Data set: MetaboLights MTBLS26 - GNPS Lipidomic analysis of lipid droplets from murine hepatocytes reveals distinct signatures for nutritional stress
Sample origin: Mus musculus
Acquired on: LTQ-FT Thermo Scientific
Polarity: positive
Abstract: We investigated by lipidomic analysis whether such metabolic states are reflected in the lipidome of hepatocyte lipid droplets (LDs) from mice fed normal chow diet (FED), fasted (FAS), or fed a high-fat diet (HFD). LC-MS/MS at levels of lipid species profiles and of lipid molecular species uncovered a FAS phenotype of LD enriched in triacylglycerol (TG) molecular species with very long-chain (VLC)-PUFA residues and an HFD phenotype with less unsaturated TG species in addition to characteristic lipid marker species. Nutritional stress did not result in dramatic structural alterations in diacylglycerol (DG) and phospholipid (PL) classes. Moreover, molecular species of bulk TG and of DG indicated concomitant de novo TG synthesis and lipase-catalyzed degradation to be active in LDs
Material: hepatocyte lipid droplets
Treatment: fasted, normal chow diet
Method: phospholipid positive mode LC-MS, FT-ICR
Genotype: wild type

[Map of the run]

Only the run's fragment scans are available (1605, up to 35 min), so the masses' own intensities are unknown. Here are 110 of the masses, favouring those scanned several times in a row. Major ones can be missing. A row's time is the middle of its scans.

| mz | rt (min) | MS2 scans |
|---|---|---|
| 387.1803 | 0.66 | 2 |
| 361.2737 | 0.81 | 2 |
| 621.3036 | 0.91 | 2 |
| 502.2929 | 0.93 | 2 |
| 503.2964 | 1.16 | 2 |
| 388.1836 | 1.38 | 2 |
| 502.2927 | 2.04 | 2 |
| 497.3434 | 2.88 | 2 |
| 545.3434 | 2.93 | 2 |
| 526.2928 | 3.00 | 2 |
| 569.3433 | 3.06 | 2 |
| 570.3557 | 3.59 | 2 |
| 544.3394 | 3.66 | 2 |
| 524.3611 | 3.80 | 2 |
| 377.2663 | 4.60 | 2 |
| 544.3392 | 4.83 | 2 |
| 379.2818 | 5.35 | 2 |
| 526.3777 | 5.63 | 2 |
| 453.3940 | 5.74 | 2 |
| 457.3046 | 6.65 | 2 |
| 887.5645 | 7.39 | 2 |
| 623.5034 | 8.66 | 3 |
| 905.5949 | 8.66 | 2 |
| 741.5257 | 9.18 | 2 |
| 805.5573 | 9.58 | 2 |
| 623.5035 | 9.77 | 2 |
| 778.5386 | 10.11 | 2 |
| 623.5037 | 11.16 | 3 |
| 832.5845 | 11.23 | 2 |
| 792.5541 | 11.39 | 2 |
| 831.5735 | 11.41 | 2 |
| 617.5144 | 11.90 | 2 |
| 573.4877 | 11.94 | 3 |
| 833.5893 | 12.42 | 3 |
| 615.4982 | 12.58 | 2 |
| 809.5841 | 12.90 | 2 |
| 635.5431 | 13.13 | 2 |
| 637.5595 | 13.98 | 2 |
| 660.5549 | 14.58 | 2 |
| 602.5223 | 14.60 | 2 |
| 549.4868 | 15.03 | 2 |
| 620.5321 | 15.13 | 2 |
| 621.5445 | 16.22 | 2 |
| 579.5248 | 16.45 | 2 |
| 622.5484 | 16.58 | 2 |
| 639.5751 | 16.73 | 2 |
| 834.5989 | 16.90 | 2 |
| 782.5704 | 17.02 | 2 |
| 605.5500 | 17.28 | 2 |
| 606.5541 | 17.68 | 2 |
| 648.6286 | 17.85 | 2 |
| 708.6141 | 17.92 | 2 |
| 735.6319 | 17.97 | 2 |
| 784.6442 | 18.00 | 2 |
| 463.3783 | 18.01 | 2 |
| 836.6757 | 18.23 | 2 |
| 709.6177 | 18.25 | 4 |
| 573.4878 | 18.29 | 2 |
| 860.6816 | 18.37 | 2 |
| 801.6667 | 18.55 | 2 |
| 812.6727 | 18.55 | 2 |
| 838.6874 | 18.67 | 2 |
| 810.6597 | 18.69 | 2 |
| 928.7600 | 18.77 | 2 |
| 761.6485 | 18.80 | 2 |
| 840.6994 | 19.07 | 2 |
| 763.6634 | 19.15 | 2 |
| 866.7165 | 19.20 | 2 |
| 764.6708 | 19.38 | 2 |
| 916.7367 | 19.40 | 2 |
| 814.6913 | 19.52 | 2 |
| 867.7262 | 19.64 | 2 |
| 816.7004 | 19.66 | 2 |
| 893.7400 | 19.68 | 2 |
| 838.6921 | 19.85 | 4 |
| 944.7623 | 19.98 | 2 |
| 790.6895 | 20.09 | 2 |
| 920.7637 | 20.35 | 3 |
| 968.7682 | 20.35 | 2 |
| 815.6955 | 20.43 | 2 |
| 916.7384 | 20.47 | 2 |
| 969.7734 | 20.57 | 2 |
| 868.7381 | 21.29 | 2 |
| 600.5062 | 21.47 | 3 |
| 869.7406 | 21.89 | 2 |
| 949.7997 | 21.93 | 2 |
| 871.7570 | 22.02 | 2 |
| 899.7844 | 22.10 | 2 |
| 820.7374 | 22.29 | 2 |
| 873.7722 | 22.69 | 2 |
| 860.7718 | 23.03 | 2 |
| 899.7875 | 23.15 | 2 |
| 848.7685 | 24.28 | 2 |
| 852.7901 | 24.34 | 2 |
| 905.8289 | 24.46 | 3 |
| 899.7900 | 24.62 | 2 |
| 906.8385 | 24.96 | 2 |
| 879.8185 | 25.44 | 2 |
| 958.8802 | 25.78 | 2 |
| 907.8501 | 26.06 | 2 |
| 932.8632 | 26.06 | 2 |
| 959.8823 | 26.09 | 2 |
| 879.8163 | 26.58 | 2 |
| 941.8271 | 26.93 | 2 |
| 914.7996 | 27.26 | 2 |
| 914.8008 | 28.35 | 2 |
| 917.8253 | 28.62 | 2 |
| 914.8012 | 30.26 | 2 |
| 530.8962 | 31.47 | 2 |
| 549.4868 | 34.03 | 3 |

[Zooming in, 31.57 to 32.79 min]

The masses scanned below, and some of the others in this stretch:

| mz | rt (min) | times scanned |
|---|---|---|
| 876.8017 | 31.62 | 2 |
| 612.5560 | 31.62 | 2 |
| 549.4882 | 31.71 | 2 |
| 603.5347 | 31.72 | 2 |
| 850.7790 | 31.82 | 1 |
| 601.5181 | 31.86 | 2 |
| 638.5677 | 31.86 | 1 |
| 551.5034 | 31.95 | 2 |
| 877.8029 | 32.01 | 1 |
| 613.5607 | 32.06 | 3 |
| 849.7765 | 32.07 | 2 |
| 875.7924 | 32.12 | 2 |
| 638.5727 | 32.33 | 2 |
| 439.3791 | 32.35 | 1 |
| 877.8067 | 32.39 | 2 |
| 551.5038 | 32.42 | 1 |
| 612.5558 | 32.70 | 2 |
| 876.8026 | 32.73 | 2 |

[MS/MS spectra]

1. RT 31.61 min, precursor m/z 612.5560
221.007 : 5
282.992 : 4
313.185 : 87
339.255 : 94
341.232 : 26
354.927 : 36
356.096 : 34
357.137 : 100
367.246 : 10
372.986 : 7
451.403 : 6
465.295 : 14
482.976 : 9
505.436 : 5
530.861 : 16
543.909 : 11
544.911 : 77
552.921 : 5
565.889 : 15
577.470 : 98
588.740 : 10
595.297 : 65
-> Tentative composition C37H74NO5+. This scan alone may not settle the call. Much of the strong signal is not assigned to this ion.

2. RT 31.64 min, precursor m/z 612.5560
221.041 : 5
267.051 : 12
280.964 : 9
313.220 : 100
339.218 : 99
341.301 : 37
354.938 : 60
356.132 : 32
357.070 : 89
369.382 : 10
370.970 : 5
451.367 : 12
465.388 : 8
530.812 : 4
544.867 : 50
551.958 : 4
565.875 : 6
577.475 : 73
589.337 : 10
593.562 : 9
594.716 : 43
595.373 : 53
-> Tentative composition C37H74NO5+. Much of the strong signal is not assigned to this ion.

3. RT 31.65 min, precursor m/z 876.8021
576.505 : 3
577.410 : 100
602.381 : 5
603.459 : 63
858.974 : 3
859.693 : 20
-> Tentative composition C55H106NO6+. Much of the strong signal is not assigned to this ion.

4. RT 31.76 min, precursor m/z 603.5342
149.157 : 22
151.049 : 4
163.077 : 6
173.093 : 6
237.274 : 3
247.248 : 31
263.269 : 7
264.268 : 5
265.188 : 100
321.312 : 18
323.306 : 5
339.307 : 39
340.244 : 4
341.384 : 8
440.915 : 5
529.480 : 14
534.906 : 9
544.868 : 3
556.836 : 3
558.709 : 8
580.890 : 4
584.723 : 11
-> Assigned product ions: 321.312 C22H41O+, 163.077 C10H11O2+. Tentative composition C39H71O4+. Much of the strong signal is not assigned to this ion.

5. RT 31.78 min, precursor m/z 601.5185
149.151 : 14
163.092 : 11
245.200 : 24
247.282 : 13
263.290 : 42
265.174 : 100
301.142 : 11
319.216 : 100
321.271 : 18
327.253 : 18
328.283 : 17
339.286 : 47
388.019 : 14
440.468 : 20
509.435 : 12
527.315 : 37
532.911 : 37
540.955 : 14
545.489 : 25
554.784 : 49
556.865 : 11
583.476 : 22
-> Tentative composition C39H69O4+. This scan alone may not settle the call. Much of the strong signal is not assigned to this ion.

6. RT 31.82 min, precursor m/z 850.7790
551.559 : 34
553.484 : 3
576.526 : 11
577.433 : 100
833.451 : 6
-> Tentative composition C53H102NO6+. The selected precursor is its M+2 isotope peak.

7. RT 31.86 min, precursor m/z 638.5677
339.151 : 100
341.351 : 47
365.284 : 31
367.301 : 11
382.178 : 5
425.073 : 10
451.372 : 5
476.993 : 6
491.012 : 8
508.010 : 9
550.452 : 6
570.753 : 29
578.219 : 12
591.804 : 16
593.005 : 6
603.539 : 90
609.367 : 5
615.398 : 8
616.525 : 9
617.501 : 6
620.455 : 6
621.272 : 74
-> Tentative composition C39H76NO5+. Much of the strong signal is not assigned to this ion.

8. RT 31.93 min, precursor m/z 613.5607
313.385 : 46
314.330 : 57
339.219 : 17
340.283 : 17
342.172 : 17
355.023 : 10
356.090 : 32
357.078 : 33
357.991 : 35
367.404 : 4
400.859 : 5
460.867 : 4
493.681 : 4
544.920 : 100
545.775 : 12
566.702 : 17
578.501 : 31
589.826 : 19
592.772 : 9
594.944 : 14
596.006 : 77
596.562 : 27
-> Tentative composition C37H74NO5+. The selected precursor is its M+1 isotope peak.

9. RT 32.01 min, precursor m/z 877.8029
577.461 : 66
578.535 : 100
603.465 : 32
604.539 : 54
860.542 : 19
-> Tentative composition C55H106NO6+. The selected precursor is its M+1 isotope peak.

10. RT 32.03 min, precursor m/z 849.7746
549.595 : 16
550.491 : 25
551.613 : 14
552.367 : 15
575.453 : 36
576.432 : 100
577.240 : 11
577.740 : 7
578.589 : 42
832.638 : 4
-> Tentative composition C53H102NO6+. The selected precursor is its M+1 isotope peak.

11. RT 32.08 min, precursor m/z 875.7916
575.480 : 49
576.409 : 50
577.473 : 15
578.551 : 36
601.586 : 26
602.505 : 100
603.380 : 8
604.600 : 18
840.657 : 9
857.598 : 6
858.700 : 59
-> Tentative composition C55H104NO6+. The selected precursor is its M+1 isotope peak.

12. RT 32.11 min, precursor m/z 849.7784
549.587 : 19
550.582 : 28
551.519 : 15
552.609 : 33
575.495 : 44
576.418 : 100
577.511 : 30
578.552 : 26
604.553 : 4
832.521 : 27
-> Tentative composition C53H102NO6+. The selected precursor is its M+1 isotope peak.

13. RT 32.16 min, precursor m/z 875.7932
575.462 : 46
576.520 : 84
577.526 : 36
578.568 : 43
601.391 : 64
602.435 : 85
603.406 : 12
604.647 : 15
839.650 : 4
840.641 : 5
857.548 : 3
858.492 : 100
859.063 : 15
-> Tentative composition C55H104NO6+. The selected precursor is its M+1 isotope peak.

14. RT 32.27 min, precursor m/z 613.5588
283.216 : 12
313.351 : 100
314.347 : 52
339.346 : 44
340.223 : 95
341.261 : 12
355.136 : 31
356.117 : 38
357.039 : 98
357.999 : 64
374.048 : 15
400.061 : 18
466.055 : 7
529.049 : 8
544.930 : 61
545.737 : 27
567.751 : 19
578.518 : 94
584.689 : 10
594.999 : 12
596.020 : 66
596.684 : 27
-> Losses from the precursor: H2O + NH3 to 578.518. Tentative composition C37H74NO5+. The selected precursor is its M+1 isotope peak.

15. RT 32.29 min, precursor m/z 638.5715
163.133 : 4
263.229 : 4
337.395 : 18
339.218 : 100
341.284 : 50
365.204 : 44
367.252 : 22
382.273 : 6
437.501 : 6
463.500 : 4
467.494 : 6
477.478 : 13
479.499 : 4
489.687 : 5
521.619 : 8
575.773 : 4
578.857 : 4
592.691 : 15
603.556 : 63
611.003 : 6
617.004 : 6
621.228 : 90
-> Tentative composition C39H76NO5+. This scan alone may not settle the call.

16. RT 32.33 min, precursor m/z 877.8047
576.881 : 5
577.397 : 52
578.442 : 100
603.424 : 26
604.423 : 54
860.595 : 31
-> Tentative composition C55H106NO6+. The selected precursor is its M+1 isotope peak.

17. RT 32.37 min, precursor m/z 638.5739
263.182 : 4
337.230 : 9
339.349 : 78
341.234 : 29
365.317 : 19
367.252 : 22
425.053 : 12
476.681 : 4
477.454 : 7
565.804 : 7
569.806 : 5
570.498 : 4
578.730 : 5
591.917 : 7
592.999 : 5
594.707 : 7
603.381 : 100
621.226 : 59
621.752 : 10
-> Tentative composition C39H76NO5+. This scan alone may not settle the call. Much of the strong signal is not assigned to this ion.

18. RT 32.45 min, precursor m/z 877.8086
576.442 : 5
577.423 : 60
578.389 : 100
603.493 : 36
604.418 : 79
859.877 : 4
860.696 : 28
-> Tentative composition C55H106NO6+. The selected precursor is its M+1 isotope peak.

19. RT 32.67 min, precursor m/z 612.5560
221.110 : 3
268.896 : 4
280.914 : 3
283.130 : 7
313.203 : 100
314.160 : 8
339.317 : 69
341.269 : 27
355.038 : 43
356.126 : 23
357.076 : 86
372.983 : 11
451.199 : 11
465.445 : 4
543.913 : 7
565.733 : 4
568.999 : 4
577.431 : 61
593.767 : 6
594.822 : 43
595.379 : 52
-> Tentative composition C37H74NO5+. Much of the strong signal is not assigned to this ion.

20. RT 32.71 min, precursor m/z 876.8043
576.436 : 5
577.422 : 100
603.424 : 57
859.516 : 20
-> Tentative composition C55H106NO6+. This scan alone may not settle the call. Much of the strong signal is not assigned to this ion.

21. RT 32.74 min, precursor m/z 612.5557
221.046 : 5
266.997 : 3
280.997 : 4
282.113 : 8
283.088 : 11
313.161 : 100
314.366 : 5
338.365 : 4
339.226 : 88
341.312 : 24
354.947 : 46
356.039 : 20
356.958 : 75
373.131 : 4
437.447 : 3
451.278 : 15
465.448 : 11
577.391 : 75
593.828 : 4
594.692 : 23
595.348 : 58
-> Tentative composition C37H74NO5+. Much of the strong signal is not assigned to this ion.

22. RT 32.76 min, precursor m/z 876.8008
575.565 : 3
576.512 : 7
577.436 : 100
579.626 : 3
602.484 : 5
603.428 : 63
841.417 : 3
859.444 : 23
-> Tentative composition C55H106NO6+. This scan alone may not settle the call. Much of the strong signal is not assigned to this ion.

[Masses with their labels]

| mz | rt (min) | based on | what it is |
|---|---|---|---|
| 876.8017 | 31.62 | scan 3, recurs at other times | tentatively C55H106NO6+ (the spectrum may be mixed) (perhaps background, or a peak's tail) |
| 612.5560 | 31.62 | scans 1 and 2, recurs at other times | tentatively C37H74NO5+ (the spectrum may be mixed) (perhaps background, or a peak's tail) |
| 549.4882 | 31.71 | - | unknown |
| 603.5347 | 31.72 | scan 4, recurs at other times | tentatively C39H71O4+ (the spectrum may be mixed) (perhaps background, or a peak's tail) |
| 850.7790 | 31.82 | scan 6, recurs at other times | perhaps an isotope peak of C53H102NO6+ (perhaps background, or a peak's tail) |
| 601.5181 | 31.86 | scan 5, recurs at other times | tentatively C39H69O4+ (the spectrum may be mixed) (perhaps background, or a peak's tail) |
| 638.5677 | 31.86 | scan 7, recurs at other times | tentatively C39H76NO5+ (the spectrum may be mixed) (perhaps background, or a peak's tail) |
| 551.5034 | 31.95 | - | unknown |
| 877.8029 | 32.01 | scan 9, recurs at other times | perhaps an isotope peak of C55H106NO6+ (perhaps background, or a peak's tail) |
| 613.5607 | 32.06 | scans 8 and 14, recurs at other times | perhaps an isotope peak of C37H74NO5+ (perhaps background, or a peak's tail) |
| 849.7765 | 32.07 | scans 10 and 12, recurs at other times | perhaps an isotope peak of C53H102NO6+ (perhaps background, or a peak's tail) |
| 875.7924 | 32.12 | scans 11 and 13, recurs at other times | perhaps an isotope peak of C55H104NO6+ (perhaps background, or a peak's tail) |
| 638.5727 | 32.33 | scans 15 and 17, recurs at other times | tentatively C39H76NO5+ (perhaps background, or a peak's tail) |
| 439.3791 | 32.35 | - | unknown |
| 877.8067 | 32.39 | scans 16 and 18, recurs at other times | perhaps an isotope peak of C55H106NO6+ (perhaps background, or a peak's tail) |
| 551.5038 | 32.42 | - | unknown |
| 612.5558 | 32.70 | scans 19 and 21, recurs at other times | tentatively C37H74NO5+ (the spectrum may be mixed) (perhaps background, or a peak's tail) |
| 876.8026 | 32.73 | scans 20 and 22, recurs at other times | tentatively C55H106NO6+ (the spectrum may be mixed) (perhaps background, or a peak's tail) |